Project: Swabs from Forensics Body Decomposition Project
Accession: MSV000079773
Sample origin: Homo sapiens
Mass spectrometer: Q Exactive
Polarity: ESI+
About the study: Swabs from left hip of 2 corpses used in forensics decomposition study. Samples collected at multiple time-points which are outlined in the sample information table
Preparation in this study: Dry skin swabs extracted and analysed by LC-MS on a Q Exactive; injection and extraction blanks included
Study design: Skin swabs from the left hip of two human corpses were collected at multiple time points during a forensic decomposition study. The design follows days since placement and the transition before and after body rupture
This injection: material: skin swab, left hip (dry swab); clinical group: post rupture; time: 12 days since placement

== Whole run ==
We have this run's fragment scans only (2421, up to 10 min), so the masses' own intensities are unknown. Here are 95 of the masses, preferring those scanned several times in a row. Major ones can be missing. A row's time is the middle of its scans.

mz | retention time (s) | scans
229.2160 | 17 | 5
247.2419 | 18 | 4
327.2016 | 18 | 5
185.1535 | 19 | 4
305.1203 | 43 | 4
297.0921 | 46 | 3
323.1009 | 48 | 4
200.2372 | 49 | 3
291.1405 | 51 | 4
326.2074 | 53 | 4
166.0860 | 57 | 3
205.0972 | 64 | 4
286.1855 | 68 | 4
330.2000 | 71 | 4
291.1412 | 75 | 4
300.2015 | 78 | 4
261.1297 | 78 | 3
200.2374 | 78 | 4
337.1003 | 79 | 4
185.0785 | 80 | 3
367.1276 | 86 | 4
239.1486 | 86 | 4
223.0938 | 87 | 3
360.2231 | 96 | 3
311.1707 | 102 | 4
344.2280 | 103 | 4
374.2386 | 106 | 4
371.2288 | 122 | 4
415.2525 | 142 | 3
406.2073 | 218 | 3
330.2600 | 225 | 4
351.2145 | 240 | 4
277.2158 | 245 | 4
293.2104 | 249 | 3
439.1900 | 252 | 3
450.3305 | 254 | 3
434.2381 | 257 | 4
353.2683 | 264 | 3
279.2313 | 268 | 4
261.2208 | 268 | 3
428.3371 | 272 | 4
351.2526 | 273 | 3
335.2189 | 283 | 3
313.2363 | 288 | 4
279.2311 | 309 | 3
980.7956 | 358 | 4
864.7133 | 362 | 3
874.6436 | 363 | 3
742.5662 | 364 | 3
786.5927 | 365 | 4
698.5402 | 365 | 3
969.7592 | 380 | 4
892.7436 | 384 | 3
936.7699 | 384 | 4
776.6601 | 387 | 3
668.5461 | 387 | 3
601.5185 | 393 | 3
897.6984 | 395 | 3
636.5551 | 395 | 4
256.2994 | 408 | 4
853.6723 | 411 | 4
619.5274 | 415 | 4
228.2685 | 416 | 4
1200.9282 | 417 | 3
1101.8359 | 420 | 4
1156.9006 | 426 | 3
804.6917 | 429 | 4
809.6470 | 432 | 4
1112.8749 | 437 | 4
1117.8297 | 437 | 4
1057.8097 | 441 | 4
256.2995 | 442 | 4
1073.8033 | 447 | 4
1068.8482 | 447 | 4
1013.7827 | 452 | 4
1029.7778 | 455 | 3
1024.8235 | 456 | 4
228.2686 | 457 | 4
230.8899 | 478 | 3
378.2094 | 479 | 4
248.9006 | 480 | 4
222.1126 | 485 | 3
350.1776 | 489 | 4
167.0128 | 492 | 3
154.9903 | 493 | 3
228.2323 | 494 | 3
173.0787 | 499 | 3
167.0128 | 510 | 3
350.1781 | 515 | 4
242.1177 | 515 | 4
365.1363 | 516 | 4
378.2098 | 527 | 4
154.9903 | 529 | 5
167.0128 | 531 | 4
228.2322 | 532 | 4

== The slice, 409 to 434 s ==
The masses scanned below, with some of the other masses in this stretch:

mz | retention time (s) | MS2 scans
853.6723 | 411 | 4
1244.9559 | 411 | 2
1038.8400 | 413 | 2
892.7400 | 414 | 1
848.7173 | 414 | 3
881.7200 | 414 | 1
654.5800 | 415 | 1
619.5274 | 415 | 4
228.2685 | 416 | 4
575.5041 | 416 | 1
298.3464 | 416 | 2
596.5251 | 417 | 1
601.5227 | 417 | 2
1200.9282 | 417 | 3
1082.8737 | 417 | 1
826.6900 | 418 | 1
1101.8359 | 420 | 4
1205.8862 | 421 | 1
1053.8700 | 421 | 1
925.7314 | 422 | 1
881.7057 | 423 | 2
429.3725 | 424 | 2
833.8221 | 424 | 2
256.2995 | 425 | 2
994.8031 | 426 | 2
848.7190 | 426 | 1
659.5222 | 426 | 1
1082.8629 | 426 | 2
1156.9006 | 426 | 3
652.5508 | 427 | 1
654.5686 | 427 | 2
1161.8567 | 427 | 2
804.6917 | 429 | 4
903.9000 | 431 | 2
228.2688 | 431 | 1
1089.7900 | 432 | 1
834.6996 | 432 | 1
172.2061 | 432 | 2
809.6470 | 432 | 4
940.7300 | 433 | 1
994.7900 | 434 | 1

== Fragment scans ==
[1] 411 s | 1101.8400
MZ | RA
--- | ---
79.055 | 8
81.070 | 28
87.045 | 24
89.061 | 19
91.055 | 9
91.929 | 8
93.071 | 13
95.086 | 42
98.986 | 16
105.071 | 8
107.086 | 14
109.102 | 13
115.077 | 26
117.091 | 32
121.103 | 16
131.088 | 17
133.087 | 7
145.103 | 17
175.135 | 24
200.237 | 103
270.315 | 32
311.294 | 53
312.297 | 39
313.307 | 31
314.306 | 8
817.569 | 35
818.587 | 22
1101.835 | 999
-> Low-mass fragments fit 107.086 C8H11+, 105.071 C8H9+, 95.086 C7H11+, 81.070 C6H9+.

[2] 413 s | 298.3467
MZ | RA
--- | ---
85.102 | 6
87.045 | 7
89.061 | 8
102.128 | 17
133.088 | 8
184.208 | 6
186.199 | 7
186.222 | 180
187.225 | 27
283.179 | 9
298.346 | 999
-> Candidate ion formulas, none certain: C20H44N+ 0.70. If C20H44N+: peaks explained: 186.222 C12H28N+, 102.128 C6H16N+.

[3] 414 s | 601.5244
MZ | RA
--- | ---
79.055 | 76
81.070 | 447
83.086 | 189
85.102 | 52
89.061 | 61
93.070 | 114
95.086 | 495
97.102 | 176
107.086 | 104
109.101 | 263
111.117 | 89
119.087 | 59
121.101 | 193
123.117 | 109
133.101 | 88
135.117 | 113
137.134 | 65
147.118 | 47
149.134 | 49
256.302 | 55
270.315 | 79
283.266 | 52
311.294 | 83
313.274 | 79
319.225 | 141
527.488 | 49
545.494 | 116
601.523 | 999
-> Low-mass fragments fit 147.118 C11H15+, 137.134 C10H17+, 135.117 C10H15+, 123.117 C9H15+, 119.087 C9H11+, 111.117 C8H15+, 109.101 C8H13+, 107.086 C8H11+, 97.102 C7H13+, 95.086 C7H11+, 93.070 C7H9+, 83.086 C6H11+, 81.070 C6H9+, 79.055 C6H7+.

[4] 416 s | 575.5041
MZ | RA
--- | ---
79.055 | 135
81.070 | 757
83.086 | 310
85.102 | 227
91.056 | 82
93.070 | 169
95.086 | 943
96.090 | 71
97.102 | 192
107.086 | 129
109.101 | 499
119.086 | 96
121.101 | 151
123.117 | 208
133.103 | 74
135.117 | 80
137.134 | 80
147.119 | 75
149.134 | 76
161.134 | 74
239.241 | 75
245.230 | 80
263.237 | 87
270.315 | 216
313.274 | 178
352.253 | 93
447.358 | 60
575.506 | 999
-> Candidate ion formulas, none certain: C37H67O4+ 0.57. If right, neutral C37H66O4, [M+H]+. If C37H67O4+: assigned product ions: 313.274 C19H37O3+, 263.237 C18H31O+, 135.117 C10H15+, 123.117 C9H15+, 119.086 C9H11+, 109.101 C8H13+, 107.086 C8H11+, 97.102 C7H13+, 95.086 C7H11+, 93.070 C7H9+, 85.102 C6H13+, 83.086 C6H11+, 81.070 C6H9+, 79.055 C6H7+.

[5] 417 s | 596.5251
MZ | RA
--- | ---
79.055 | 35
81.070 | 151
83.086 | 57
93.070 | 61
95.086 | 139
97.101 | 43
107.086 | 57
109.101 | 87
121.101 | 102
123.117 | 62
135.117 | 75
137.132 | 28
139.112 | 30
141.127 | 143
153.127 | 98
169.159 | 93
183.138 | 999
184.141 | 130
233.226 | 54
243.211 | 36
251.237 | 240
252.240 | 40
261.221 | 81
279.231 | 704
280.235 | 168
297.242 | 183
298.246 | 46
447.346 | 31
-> Ion C36H70NO5+, likely [M+NH4]+ of C36H66O5; structure open. (p = 0.80).
Annotated peaks:
  81.070 C6H9+
  83.086 C6H11+
  93.070 C7H9+
  95.086 C7H11+
  97.101 C7H13+
  107.086 C8H11+
  109.101 C8H13+
  123.117 C9H15+
  135.117 C10H15+
  141.127 C9H17O+
  153.127 C10H17O+
  169.159 C11H21O+
  183.138 C11H19O2+
  233.226 C17H29+
  251.237 C17H31O+
  261.221 C18H29O+
  279.231 C18H31O2+
  297.242 C18H33O3+

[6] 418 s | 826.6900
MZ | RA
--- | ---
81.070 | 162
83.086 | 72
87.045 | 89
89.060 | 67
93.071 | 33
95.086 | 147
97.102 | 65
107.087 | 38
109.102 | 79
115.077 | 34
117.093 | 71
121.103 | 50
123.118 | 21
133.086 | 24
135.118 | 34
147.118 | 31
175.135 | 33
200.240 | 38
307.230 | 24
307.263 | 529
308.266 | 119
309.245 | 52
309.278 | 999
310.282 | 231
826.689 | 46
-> Ion formula probably C52H92NO6+.
Annotated peaks:
  81.070 C6H9+
  83.086 C6H11+
  95.086 C7H11+
  97.102 C7H13+
  109.102 C8H13+
  307.263 C20H35O2+
  309.278 C20H37O2+
  826.689 precursor

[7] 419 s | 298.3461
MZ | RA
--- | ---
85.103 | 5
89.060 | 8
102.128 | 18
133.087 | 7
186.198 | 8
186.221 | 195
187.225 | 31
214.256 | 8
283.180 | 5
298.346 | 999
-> Candidate ion formulas, none certain: C20H44N+ 0.64. If C20H44N+: peaks explained: 186.221 C12H28N+, 102.128 C6H16N+.

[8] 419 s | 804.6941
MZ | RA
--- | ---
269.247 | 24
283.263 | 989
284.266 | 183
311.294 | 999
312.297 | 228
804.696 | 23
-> Likely CCCCCCCCCCCCCCCCCC(=O)OCCOCCOCCOCCOCCOCCOC(=O)CCCCCCCCCCCCCCC or a close isomer (C46H90O9, [M+NH4]+). (p = 0.73).
Annotated peaks:
  283.263 C18H35O2+
  311.294 C20H39O2+
  804.696 precursor

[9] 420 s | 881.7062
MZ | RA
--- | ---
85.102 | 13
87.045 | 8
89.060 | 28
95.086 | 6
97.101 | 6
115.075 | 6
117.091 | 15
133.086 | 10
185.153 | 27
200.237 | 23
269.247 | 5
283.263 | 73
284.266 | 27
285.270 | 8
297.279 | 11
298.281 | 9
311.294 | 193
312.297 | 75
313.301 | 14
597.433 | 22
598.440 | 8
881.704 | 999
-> Ion formula probably C50H98NaO10+. This scan alone may not settle the call. (p = 0.71).
Annotated peaks:
  85.102 C6H13+
  87.045 C4H7O2+
  117.091 C6H13O2+
  185.153 C11H21O2+
  283.263 C18H35O2+
  297.279 C19H37O2+
  311.294 C20H39O2+
  597.433 C32H62NaO8+
  881.704 precursor
Candidates for C50H98O10 [M+Na]+, with the chance of each:
  0.28 CCCCCCCCCCCCCCCCCC(=O)OCCOCCOCCOCCOCCOCCOCCOC(=O)CCCCCCCCCCCCCCCCC
  0.03 CCCCCCCCCCCCCCCCCC(=O)OCC(COCCOCCOCCOCCOCCOC)OC(=O)CCCCCCCCCCCCCCCCC
  0.69 other

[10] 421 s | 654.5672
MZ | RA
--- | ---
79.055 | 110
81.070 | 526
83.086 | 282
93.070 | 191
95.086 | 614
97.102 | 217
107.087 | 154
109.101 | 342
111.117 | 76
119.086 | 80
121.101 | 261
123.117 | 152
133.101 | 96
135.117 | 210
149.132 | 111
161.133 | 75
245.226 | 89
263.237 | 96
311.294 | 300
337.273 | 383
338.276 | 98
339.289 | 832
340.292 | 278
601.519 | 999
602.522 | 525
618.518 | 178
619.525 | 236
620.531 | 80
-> Candidate ion formulas, none certain: C39H76NO6+ 0.54. If right, neutral C39H72O6, [M+NH4]+. If C39H76NO6+: fragments: 601.519 C39H69O4+, 339.289 C21H39O3+, 337.273 C21H37O3+, 311.294 C20H39O2+, 263.237 C18H31O+, 245.226 C18H29+, 161.133 C12H17+, 149.132 C11H17+, 135.117 C10H15+, 123.117 C9H15+, 119.086 C9H11+, 111.117 C8H15+, 109.101 C8H13+, 97.102 C7H13+, 95.086 C7H11+, 93.070 C7H9+, 83.086 C6H11+, 81.070 C6H9+, 79.055 C6H7+.

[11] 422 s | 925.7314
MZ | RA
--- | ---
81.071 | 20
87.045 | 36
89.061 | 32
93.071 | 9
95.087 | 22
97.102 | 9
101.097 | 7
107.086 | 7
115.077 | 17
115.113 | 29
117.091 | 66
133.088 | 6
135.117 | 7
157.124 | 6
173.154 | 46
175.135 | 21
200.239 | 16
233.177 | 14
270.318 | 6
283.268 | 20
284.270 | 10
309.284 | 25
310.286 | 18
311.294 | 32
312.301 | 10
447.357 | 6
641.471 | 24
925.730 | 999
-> Low-mass fragments fit 135.117 C10H15+, 117.091 C6H13O2+, 107.086 C8H11+, 97.102 C7H13+, 87.045 C4H7O2+.

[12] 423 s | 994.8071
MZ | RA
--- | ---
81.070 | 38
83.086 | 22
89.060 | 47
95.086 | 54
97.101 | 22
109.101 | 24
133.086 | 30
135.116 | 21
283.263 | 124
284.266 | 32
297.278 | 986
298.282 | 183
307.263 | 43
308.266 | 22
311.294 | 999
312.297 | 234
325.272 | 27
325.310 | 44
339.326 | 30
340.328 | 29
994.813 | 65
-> Ion formula probably C55H112NO13+. (p = 0.59).
Annotated peaks:
  95.086 C7H11+
  283.263 C18H35O2+
  297.278 C19H37O2+
  307.263 C20H35O2+
  311.294 C20H39O2+
  325.310 C21H41O2+
  994.813 precursor
Candidates for C55H108O13 [M+NH4]+, with the chance of each:
  0.22 CCCCCCCCCCCCCCCCCC(=O)OCCOCCOCCOCCOCCOCCOCCOCCOCCOCCOC(=O)CCCCCCCCCCCCCCCC (in silico)
  0.78 other

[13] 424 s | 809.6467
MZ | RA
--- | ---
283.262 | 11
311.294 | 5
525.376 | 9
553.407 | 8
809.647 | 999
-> Elutes with scan 8, and together they fit one molecule, C46H90O9, as [M+NH4]+ there and [M+Na]+ here. Tentatively CCCCCCCCCCCCCCCCCC(=O)OCCOCCOCCOCCOCCOCCOC(=O)CCCCCCCCCCCCCCC or a related isomer (C46H90O9, [M+Na]+). This ion alone may not settle the call. (p = 0.69).
Annotated peaks:
  283.262 C18H35O2+
  311.294 C20H39O2+
  525.376 C28H54NaO7+
  553.407 C30H58NaO7+
  809.647 precursor

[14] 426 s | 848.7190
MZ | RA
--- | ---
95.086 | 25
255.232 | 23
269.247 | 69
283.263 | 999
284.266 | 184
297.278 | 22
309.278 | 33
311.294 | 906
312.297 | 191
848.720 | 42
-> Likely CCCCCCCCCCCCCCCCCC(=O)OCCOCCOCCOCCOCCOCCOCCOC(=O)CCCCCCCCCCCCCCC or a close isomer (C48H94O10, [M+NH4]+). (p = 0.75). Likely class: Glycerolipids.
Annotated peaks:
  269.247 C17H33O2+
  283.263 C18H35O2+
  311.294 C20H39O2+
  848.720 precursor

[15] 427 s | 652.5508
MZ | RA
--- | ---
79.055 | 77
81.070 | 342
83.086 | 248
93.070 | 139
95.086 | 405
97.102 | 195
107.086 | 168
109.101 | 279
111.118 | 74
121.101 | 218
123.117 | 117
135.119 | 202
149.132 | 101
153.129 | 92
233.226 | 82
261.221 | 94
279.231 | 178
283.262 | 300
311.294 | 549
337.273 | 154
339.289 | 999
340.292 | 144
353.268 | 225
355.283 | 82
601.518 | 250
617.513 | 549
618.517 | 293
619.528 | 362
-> Ion formula probably C39H74NO6+.
Annotated peaks:
  79.055 C6H7+
  81.070 C6H9+
  83.086 C6H11+
  93.070 C7H9+
  95.086 C7H11+
  97.102 C7H13+
  107.086 C8H11+
  109.101 C8H13+
  123.117 C9H15+
  149.132 C11H17+
  233.226 C17H29+
  261.221 C18H29O+
  279.231 C18H31O2+
  283.262 C18H35O2+
  311.294 C20H39O2+
  337.273 C21H37O3+
  339.289 C21H39O3+
  353.268 C21H37O4+
  617.513 C39H69O5+ (loss of H2O + NH3)

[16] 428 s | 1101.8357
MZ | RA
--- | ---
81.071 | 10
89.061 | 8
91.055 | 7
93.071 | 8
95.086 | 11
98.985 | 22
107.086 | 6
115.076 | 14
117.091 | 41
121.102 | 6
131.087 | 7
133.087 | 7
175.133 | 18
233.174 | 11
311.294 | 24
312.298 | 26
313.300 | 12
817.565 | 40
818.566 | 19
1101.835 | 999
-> Low-mass fragments fit 117.091 C6H13O2+, 115.076 C6H11O2+, 107.086 C8H11+, 95.086 C7H11+.

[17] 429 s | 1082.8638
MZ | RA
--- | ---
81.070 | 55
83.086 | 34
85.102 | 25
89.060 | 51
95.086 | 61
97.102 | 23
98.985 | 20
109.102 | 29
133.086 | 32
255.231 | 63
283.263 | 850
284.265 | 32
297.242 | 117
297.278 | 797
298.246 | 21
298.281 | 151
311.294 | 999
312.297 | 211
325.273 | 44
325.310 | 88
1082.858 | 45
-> Low-mass fragments fit 95.086 C7H11+, 89.060 C4H9O2+, 81.070 C6H9+.

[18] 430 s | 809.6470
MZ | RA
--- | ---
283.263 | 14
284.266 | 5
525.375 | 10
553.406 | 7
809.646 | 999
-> Appears at about the same time as scan 8, and together they fit one molecule, C46H90O9, as [M+NH4]+ there and [M+Na]+ here. Tentatively CCCCCCCCCCCCCCCCCC(=O)OCCOCCOCCOCCOCCOCCOC(=O)CCCCCCCCCCCCCCC or a related isomer (C46H90O9, [M+Na]+). This ion alone may not settle the call. (p = 0.69).
Annotated peaks:
  283.263 C18H35O2+
  525.375 C28H54NaO7+
  553.406 C30H58NaO7+
  809.646 precursor

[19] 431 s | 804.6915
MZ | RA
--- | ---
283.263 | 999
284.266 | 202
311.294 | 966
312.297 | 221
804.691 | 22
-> Likely CCCCCCCCCCCCCCCCCC(=O)OCCOCCOCCOCCOCCOCCOC(=O)CCCCCCCCCCCCCCC or a close isomer (C46H90O9, [M+NH4]+). (p = 0.73).
Annotated peaks:
  283.263 C18H35O2+
  311.294 C20H39O2+
  804.691 precursor

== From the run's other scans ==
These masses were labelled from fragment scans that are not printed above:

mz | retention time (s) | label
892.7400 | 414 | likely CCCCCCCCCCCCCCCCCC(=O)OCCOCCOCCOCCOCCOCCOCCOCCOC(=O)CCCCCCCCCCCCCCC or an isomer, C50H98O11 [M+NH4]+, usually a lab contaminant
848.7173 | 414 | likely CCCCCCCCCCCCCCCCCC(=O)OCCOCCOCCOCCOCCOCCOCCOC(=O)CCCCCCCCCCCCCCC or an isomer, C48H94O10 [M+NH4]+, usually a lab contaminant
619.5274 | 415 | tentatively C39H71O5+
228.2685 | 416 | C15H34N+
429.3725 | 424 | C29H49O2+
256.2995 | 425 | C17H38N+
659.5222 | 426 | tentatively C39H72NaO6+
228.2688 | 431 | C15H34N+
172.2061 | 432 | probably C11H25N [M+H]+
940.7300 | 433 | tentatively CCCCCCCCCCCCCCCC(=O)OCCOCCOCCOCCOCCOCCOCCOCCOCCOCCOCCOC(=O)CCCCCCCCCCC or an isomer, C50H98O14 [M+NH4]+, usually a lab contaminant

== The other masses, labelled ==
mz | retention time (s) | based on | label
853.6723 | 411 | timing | probably [M+Na]+ of the molecule that gives 848.7173 (C48H94O10), usually a lab contaminant
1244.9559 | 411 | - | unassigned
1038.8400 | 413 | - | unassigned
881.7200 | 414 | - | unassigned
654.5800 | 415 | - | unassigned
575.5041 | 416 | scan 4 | unassigned
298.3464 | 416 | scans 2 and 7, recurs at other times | unassigned (perhaps background, or a peak's tail)
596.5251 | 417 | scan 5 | probably C36H66O5 [M+NH4]+
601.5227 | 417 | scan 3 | unassigned
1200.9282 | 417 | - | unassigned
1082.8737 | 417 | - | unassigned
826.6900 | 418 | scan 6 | tentatively C52H92NO6+
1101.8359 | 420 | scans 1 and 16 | unassigned
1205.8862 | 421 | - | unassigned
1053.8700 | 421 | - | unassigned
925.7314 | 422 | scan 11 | unassigned
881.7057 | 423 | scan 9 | tentatively C50H98NaO10+
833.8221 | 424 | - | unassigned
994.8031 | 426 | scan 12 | tentatively C55H112NO13+
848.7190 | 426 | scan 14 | likely CCCCCCCCCCCCCCCCCC(=O)OCCOCCOCCOCCOCCOCCOCCOC(=O)CCCCCCCCCCCCCCC or an isomer, C48H94O10 [M+NH4]+, usually a lab contaminant
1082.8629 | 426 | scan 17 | unassigned
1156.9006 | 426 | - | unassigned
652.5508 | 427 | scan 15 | tentatively C39H74NO6+
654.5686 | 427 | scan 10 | unassigned
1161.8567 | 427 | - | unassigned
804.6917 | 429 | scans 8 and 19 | likely CCCCCCCCCCCCCCCCCC(=O)OCCOCCOCCOCCOCCOCCOC(=O)CCCCCCCCCCCCCCC or an isomer, C46H90O9 [M+NH4]+, usually a lab contaminant
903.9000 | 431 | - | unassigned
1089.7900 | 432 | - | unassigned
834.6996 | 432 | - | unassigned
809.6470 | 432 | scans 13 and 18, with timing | probably [M+Na]+ of the molecule that gives 804.6917 (C46H90O9), usually a lab contaminant
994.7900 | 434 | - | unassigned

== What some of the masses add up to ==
- At 414 s, 2 masses probably come from one molecule, likely CCCCCCCCCCCCCCCCCC(=O)OCCOCCOCCOCCOCCOCCOCCOC(=O)CCCCCCCCCCCCCCC or an isomer (C48H94O10), usually a lab contaminant: 848.7173 [M+NH4]+ and 853.6723 [M+Na]+.
- At 429 s, 2 masses probably come from one molecule, likely CCCCCCCCCCCCCCCCCC(=O)OCCOCCOCCOCCOCCOCCOC(=O)CCCCCCCCCCCCCCC or an isomer (C46H90O9), usually a lab contaminant: 804.6917 [M+NH4]+ and 809.6470 [M+Na]+.